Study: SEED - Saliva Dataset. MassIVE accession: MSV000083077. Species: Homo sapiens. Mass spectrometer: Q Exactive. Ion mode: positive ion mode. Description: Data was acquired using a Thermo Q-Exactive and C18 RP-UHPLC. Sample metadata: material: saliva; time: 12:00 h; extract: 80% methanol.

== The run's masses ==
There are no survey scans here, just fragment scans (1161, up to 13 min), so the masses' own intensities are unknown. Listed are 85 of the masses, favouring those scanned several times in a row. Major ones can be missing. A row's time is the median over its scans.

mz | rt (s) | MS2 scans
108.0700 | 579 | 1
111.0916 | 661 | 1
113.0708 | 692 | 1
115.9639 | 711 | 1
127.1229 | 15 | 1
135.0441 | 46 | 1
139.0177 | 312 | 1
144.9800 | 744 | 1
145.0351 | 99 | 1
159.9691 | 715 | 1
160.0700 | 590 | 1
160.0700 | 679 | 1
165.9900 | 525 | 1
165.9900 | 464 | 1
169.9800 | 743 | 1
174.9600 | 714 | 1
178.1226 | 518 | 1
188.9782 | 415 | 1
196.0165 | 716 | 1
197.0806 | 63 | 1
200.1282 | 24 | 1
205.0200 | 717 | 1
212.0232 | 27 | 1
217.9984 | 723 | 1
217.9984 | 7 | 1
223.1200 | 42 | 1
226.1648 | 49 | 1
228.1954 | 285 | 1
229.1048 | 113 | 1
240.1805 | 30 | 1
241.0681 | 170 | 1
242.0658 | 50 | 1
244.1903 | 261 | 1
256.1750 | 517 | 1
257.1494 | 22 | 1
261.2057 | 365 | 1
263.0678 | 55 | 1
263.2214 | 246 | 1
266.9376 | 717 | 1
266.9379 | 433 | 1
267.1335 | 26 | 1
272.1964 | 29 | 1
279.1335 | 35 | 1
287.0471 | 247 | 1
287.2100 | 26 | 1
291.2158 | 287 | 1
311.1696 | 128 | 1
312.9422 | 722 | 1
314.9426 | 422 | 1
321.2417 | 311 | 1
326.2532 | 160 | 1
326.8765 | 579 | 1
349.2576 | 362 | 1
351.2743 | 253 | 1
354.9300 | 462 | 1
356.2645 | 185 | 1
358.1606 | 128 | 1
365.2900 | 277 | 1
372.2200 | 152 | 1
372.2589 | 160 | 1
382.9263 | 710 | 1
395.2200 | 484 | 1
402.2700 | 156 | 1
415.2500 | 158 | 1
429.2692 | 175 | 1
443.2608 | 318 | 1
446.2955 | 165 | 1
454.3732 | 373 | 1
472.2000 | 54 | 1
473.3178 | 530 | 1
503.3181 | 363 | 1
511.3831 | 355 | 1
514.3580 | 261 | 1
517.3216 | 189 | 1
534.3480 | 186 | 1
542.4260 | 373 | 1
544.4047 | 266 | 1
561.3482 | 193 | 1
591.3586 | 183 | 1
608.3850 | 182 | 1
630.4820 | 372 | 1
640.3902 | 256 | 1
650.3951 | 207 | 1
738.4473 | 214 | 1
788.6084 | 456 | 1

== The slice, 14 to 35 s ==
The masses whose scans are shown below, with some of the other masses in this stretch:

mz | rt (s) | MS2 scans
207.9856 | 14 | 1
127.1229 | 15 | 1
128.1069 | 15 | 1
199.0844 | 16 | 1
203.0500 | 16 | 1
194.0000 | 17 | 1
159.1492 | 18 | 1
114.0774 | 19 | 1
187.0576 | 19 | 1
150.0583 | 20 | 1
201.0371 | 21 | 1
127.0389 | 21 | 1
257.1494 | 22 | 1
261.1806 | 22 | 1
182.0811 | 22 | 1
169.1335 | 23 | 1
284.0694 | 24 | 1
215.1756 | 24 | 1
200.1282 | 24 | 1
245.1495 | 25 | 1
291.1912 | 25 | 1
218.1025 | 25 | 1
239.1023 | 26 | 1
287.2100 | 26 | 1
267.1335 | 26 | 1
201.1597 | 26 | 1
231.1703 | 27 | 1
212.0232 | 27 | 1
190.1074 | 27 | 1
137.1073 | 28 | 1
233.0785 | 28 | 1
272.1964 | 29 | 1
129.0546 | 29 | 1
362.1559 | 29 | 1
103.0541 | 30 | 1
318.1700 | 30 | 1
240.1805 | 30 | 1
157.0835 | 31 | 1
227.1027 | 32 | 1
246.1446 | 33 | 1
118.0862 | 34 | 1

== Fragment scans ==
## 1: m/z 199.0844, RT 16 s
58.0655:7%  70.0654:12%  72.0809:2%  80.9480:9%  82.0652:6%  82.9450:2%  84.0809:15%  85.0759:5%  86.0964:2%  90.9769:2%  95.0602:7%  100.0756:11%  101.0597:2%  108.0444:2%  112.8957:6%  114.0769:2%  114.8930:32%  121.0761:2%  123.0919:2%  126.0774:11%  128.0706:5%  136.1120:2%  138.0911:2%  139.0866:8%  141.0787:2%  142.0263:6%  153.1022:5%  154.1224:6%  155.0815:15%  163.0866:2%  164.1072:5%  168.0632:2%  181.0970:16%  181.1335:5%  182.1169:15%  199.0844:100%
Tentative composition C7H16KN2O2+. This ion alone may not settle the call.

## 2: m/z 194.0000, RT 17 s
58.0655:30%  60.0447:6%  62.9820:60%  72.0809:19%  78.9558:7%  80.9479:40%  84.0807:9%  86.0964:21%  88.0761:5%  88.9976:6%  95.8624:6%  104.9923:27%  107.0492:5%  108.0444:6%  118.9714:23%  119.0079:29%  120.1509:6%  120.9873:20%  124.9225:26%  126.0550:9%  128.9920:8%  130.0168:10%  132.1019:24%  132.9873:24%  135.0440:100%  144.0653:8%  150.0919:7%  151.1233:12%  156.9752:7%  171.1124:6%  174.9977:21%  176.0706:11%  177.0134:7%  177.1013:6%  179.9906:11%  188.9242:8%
No confident formula. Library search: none.

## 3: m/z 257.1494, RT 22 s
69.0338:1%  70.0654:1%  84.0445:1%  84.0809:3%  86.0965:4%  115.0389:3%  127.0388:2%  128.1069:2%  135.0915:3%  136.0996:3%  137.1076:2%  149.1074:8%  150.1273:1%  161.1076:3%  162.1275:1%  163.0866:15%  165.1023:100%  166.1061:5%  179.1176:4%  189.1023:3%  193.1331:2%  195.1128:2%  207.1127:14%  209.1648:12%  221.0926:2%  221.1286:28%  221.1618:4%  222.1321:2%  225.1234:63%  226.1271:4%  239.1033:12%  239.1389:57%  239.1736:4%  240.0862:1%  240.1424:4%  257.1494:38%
Likely formula C12H20N2O4 ([M+H]+, ion C12H21N2O4+).
Annotated peaks:
  149.1074 C9H13N2+
  163.0866 C9H11N2O+
  165.1023 C9H13N2O+
  207.1127 C11H15N2O2+
  221.1286 C12H17N2O2+
  225.1234 C11H17N2O3+
  239.1389 C12H19N2O3+
  257.1494 C12H21N2O4+ precursor

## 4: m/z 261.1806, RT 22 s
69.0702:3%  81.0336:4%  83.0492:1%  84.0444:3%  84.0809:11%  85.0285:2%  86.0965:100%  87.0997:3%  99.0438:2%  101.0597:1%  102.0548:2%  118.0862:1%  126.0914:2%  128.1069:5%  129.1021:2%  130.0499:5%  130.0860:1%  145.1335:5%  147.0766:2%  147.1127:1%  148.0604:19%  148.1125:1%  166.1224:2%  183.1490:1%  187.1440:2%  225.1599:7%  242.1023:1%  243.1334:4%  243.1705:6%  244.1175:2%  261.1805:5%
Ion formula C12H25N2O4+; adduct and structure open. Class: Carboxylic acids and derivatives.
Annotated peaks:
  84.0809 C5H10N+
  86.0965 C5H12N+
  128.1069 C7H14NO+
  130.0499 C5H8NO3+
  145.1335 C7H17N2O+
  148.0604 C5H10NO4+
  225.1599 C12H21N2O2+
  243.1705 C12H23N2O3+
  261.1805 C12H25N2O4+ precursor

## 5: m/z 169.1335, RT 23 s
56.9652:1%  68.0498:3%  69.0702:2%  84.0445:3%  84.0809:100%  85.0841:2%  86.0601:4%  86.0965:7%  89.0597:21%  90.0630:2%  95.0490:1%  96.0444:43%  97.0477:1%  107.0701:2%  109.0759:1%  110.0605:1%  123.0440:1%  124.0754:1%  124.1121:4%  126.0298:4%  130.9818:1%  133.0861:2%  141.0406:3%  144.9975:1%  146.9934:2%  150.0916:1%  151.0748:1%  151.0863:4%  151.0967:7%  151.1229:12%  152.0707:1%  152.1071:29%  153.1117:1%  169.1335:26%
Ion formula C9H17N2O+; adduct and structure open.
Annotated peaks:
  84.0809 C5H10N+
  86.0601 C4H8NO+
  86.0965 C5H12N+
  96.0444 C5H6NO+
  124.1121 C8H14N+
  151.1229 C9H15N2+
  152.1071 C9H14NO+
  169.1335 C9H17N2O+ precursor

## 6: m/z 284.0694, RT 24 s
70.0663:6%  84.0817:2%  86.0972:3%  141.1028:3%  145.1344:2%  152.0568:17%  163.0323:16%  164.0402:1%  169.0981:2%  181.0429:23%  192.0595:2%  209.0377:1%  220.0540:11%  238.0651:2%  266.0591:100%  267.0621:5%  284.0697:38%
Tentative composition C11H14N3O4S+.
Annotated peaks:
  163.0323 C8H7N2S+
  181.0429 C8H9N2OS+
  220.0540 C10H10N3OS+
  266.0591 C11H12N3O3S+
  284.0697 C11H14N3O4S+ precursor

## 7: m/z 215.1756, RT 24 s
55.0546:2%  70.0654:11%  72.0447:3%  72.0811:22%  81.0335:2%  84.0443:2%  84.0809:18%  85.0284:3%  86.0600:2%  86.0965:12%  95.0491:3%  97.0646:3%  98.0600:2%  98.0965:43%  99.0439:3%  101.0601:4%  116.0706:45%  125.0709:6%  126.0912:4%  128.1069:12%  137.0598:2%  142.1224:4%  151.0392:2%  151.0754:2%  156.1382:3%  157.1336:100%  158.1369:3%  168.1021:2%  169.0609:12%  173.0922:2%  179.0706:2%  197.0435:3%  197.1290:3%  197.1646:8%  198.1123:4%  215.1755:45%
Ion formula C11H23N2O2+; adduct and structure open. Class: Carboxylic acids and derivatives.
Annotated peaks:
  70.0654 C4H8N+
  72.0811 C4H10N+
  84.0809 C5H10N+
  86.0965 C5H12N+
  98.0965 C6H12N+
  101.0601 C5H9O2+
  116.0706 C5H10NO2+
  126.0912 C7H12NO+
  128.1069 C7H14NO+
  142.1224 C8H16NO+
  157.1336 C8H17N2O+
  197.1646 C11H21N2O+
  215.1755 C11H23N2O2+ precursor

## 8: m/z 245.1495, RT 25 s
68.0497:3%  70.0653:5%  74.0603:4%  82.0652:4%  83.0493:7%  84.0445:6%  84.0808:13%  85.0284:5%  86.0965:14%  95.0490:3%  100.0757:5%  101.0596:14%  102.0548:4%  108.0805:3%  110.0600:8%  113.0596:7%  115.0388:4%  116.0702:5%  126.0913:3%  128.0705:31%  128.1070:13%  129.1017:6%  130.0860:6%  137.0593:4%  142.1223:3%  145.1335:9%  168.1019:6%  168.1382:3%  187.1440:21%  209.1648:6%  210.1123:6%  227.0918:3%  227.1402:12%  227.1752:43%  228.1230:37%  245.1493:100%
Ion formula C11H21N2O4+; adduct and structure open.
Annotated peaks:
  68.0497 C4H6N+
  70.0653 C4H8N+
  74.0603 C3H8NO+
  82.0652 C5H8N+
  83.0493 C5H7O+
  84.0445 C4H6NO+
  84.0808 C5H10N+
  85.0284 C4H5O2+
  86.0965 C5H12N+
  95.0490 C6H7O+
  100.0757 C5H10NO+
  101.0596 C5H9O2+
  102.0548 C4H8NO2+
  108.0805 C7H10N+
  110.0600 C6H8NO+
  113.0596 C6H9O2+
  115.0388 C5H7O3+
  116.0702 C5H10NO2+
  126.0913 C7H12NO+
  128.0705 C6H10NO2+
  128.1070 C7H14NO+
  129.1017 C6H13N2O+
  130.0860 C6H12NO2+
  137.0593 C8H9O2+
  142.1223 C8H16NO+
  145.1335 C7H17N2O+
  168.1019 C9H14NO2+
  168.1382 C10H18NO+
  187.1440 C9H19N2O2+
  210.1123 C11H16NO3+
  228.1230 C11H18NO4+
  245.1493 C11H21N2O4+ precursor

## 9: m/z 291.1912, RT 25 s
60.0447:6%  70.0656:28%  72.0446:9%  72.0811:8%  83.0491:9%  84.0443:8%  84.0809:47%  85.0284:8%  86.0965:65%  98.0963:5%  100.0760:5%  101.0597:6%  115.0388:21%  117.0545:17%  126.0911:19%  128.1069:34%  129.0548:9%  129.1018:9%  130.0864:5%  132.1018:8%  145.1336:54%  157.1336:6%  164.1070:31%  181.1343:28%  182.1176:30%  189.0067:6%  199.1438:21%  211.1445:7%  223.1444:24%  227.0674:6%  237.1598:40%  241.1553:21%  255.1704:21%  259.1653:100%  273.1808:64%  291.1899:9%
Likely formula C13H26N2O5 ([M+H]+, ion C13H27N2O5+).
Annotated peaks:
  60.0447 C2H6NO+
  70.0656 C4H8N+
  72.0446 C3H6NO+
  72.0811 C4H10N+
  83.0491 C5H7O+
  84.0443 C4H6NO+
  84.0809 C5H10N+
  85.0284 C4H5O2+
  86.0965 C5H12N+
  98.0963 C6H12N+
  100.0760 C5H10NO+
  101.0597 C5H9O2+
  115.0388 C5H7O3+
  117.0545 C5H9O3+
  126.0911 C7H12NO+
  128.1069 C7H14NO+
  129.0548 C6H9O3+
  129.1018 C6H13N2O+
  130.0864 C6H12NO2+
  132.1018 C6H14NO2+
  145.1336 C7H17N2O+
  157.1336 C8H17N2O+
  164.1070 C10H14NO+
  181.1343 C10H17N2O+
  182.1176 C10H16NO2+
  199.1438 C10H19N2O2+
  211.1445 C11H19N2O2+
  223.1444 C12H19N2O2+
  237.1598 C13H21N2O2+
  241.1553 C12H21N2O3+
  255.1704 C13H23N2O3+
  259.1653 C12H23N2O4+
  273.1808 C13H25N2O4+
  291.1899 C13H27N2O5+ precursor

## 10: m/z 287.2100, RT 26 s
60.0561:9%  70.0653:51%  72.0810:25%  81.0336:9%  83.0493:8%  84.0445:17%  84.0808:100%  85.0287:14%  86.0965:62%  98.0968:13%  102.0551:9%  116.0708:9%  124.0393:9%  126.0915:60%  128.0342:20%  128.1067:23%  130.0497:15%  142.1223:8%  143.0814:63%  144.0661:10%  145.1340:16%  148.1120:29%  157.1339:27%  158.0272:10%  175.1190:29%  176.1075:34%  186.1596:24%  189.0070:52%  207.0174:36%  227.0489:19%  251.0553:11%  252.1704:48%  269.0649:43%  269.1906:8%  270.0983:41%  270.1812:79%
By mass alone: 157.1339 C8H17N2O+, 148.1120 C10H14N+, 145.1340 C7H17N2O+, 144.0661 C6H10NO3+, 126.0915 C7H12NO+, 98.0968 C6H12N+, 86.0965 C5H12N+, 85.0287 C4H5O2+, 84.0808 C5H10N+, 84.0445 C4H6NO+, 83.0493 C5H7O+, 81.0336 C5H5O+, 72.0810 C4H10N+, 70.0653 C4H8N+. No confident formula. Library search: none.

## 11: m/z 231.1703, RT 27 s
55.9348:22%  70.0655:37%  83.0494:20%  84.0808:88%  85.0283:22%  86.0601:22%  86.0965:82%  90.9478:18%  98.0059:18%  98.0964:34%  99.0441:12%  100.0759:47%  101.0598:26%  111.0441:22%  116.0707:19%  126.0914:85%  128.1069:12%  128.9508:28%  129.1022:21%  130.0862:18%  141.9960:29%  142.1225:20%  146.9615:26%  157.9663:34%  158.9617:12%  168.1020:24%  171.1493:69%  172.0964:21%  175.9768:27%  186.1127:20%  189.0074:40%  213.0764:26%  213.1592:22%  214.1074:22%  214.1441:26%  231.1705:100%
Ion formula C11H23N2O3+; adduct and structure open.
Annotated peaks:
  70.0655 C4H8N+
  83.0494 C5H7O+
  84.0808 C5H10N+
  85.0283 C4H5O2+
  86.0601 C4H8NO+
  86.0965 C5H12N+
  98.0964 C6H12N+
  99.0441 C5H7O2+
  100.0759 C5H10NO+
  101.0598 C5H9O2+
  111.0441 C6H7O2+
  116.0707 C5H10NO2+
  126.0914 C7H12NO+
  128.1069 C7H14NO+
  129.1022 C6H13N2O+
  130.0862 C6H12NO2+
  142.1225 C8H16NO+
  168.1020 C9H14NO2+
  171.1493 C9H19N2O+
  172.0964 C8H14NO3+
  186.1127 C9H16NO3+
  213.1592 C11H21N2O2+
  214.1441 C11H20NO3+
  231.1705 C11H23N2O3+ precursor

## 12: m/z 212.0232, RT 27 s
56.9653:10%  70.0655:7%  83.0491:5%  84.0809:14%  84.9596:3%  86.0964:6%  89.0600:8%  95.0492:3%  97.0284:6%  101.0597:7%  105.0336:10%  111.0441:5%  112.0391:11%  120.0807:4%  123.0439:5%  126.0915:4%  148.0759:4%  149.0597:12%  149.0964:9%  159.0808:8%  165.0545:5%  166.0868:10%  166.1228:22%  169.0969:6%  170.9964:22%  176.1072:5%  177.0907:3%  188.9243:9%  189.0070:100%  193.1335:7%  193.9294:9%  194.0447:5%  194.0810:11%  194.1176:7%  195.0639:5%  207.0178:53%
By mass alone: 97.0284 C5H5O2+, 89.0600 C4H9O2+, 83.0491 C5H7O+, 70.0655 C4H8N+. No confident formula. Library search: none.

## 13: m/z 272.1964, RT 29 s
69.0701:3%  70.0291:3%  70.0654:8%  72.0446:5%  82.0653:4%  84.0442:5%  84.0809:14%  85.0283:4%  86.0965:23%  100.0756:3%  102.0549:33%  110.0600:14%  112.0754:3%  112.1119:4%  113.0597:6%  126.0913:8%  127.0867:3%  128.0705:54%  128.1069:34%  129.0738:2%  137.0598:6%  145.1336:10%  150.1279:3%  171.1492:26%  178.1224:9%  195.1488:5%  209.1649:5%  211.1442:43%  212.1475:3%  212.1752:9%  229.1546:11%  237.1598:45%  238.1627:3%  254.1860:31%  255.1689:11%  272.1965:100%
Likely formula C13H25N3O3 ([M+H]+, ion C13H26N3O3+).
Annotated peaks:
  69.0701 C5H9+
  70.0291 C3H4NO+
  70.0654 C4H8N+
  72.0446 C3H6NO+
  82.0653 C5H8N+
  84.0442 C4H6NO+
  84.0809 C5H10N+
  85.0283 C4H5O2+
  86.0965 C5H12N+
  100.0756 C5H10NO+
  102.0549 C4H8NO2+
  110.0600 C6H8NO+
  112.0754 C6H10NO+
  112.1119 C7H14N+
  113.0597 C6H9O2+
  126.0913 C7H12NO+
  127.0867 C6H11N2O+
  128.0705 C6H10NO2+
  128.1069 C7H14NO+
  137.0598 C8H9O2+
  145.1336 C7H17N2O+
  150.1279 C10H16N+
  171.1492 C9H19N2O+
  178.1224 C11H16NO+
  195.1488 C11H19N2O+
  209.1649 C12H21N2O+
  211.1442 C11H19N2O2+
  212.1752 C11H22N3O+
  229.1546 C11H21N2O3+
  237.1598 C13H21N2O2+
  254.1860 C13H24N3O2+
  272.1965 C13H26N3O3+ precursor

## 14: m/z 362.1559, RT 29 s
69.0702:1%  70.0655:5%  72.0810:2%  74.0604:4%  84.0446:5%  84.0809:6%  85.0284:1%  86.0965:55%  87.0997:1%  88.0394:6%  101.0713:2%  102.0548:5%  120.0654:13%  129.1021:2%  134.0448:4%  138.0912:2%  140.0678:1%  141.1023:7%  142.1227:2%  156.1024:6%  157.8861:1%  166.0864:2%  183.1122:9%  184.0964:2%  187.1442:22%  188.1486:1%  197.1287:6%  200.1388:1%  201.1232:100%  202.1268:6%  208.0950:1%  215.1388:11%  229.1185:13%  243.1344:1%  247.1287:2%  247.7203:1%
Tentatively Leu-Asp-Asp, CC(C)CC(N)C(=O)NC(CC(=O)O)C(=O)NC(CC(=O)O)C(=O)O or a related isomer (C14H23N3O8, [M+H]+). Class: Polypeptides.
Annotated peaks:
  70.0655 C4H8N+
  74.0604 C3H8NO+
  84.0446 C4H6NO+
  84.0809 C5H10N+
  86.0965 C5H12N+
  88.0394 C3H6NO2+
  102.0548 C4H8NO2+
  120.0654 C4H10NO3+
  134.0448 C4H8NO4+
  141.1023 C7H13N2O+
  156.1024 C8H14NO2+
  183.1122 C9H15N2O2+
  187.1442 C9H19N2O2+
  197.1287 C10H17N2O2+
  201.1232 C9H17N2O3+
  215.1388 C10H19N2O3+
  229.1185 C10H17N2O4+

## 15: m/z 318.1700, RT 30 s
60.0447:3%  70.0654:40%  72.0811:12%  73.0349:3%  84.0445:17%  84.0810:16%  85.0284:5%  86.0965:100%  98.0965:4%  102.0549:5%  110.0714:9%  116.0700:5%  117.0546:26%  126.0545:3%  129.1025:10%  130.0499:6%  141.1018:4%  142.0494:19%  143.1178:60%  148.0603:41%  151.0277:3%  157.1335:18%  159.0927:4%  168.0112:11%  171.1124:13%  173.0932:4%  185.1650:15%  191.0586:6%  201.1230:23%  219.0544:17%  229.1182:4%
By mass alone: 157.1335 C8H17N2O+, 143.1178 C7H15N2O+, 142.0494 C6H8NO3+, 130.0499 C5H8NO3+, 129.1025 C6H13N2O+, 117.0546 C5H9O3+, 102.0549 C4H8NO2+, 86.0965 C5H12N+, 84.0810 C5H10N+, 84.0445 C4H6NO+, 72.0811 C4H10N+, 70.0654 C4H8N+. No confident formula. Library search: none.

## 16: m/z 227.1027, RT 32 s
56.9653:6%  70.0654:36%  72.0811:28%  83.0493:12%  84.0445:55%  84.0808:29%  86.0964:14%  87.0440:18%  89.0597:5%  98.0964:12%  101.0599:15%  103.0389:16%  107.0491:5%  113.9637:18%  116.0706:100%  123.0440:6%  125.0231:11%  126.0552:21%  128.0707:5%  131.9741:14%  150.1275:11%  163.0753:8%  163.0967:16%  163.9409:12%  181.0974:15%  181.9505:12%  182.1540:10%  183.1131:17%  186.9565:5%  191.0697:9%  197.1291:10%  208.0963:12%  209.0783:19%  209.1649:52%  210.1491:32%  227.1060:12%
Likely formula C10H14N2O4 ([M+H]+, ion C10H15N2O4+). Class: Carboxylic acids and derivatives.
Annotated peaks:
  70.0654 C4H8N+
  72.0811 C4H10N+
  83.0493 C5H7O+
  84.0445 C4H6NO+
  84.0808 C5H10N+
  86.0964 C5H12N+
  87.0440 C4H7O2+
  89.0597 C4H9O2+
  98.0964 C6H12N+
  101.0599 C5H9O2+
  103.0389 C4H7O3+
  107.0491 C7H7O+
  116.0706 C5H10NO2+
  123.0440 C7H7O2+
  125.0231 C6H5O3+
  126.0552 C6H8NO2+
  128.0707 C6H10NO2+
  181.0974 C9H13N2O2+
  183.1131 C9H15N2O2+

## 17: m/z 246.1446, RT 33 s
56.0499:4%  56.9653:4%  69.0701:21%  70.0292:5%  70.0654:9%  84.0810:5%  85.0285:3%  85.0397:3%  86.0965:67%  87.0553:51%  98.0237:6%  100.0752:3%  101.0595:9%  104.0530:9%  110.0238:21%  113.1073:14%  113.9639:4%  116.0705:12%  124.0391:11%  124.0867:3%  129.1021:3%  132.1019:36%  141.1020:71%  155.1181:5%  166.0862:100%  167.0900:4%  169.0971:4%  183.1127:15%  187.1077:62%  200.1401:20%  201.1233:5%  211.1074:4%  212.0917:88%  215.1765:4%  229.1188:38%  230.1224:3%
Likely formula C10H19N3O4 ([M+H]+, ion C10H20N3O4+). Class: Carboxylic acids and derivatives.
Possible structures for C10H19N3O4 [M+H]+ (probability):
  Asparaginyl-Isoleucine, CCC(C)C(NC(=O)C(N)CC(N)=O)C(=O)O (0.18)
  Asn-Leu, CC(C)CC(NC(=O)C(N)CC(N)=O)C(=O)O (0.04)
  other (0.78)
Annotated peaks:
  56.0499 C3H6N+
  69.0701 C5H9+
  70.0292 C3H4NO+
  70.0654 C4H8N+
  84.0810 C5H10N+
  86.0965 C5H12N+
  87.0553 C3H7N2O+
  98.0237 C4H4NO2+
  101.0595 C5H9O2+
  110.0238 C5H4NO2+
  113.1073 C6H13N2+
  116.0705 C5H10NO2+
  124.0391 C6H6NO2+
  132.1019 C6H14NO2+
  141.1020 C7H13N2O+
  155.1181 C8H15N2O+
  166.0862 C9H12NO2+
  183.1127 C9H15N2O2+
  187.1077 C8H15N2O3+
  200.1401 C9H18N3O2+
  201.1233 C9H17N2O3+
  211.1074 C10H15N2O3+
  229.1188 C10H17N2O4+

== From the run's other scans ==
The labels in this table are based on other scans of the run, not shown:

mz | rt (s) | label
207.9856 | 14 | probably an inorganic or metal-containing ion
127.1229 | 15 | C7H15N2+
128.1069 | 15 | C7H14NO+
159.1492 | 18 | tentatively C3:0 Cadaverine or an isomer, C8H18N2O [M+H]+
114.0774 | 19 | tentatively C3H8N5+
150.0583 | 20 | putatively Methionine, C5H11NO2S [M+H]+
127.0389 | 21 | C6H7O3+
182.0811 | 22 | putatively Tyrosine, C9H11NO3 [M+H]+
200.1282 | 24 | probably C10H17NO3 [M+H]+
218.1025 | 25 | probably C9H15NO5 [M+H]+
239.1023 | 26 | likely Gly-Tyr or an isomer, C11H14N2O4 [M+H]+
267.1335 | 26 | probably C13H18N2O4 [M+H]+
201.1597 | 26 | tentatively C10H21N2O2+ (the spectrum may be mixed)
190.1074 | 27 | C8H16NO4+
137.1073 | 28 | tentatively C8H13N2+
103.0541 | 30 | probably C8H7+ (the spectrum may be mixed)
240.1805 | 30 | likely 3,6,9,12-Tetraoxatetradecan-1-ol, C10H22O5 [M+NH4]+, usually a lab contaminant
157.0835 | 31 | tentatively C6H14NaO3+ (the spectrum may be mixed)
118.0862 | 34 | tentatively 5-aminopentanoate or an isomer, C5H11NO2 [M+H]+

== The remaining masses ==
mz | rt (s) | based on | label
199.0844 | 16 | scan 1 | tentatively C7H16KN2O2+
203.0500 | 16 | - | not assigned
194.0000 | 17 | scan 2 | not assigned
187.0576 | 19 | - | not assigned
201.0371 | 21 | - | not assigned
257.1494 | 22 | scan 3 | probably C12H20N2O4 [M+H]+
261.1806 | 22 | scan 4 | C12H25N2O4+
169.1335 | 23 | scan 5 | C9H17N2O+
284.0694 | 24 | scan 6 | tentatively C11H14N3O4S+
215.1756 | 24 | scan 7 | C11H23N2O2+
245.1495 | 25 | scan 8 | C11H21N2O4+
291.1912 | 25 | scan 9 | probably C13H26N2O5 [M+H]+
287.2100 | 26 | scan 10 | not assigned
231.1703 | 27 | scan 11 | C11H23N2O3+
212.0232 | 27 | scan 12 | not assigned
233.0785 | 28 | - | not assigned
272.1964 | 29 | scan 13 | probably C13H25N3O3 [M+H]+
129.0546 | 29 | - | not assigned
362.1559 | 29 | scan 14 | tentatively Leu-Asp-Asp or an isomer, C14H23N3O8 [M+H]+
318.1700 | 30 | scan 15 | not assigned
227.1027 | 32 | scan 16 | probably C10H14N2O4 [M+H]+
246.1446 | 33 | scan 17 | probably C10H19N3O4 [M+H]+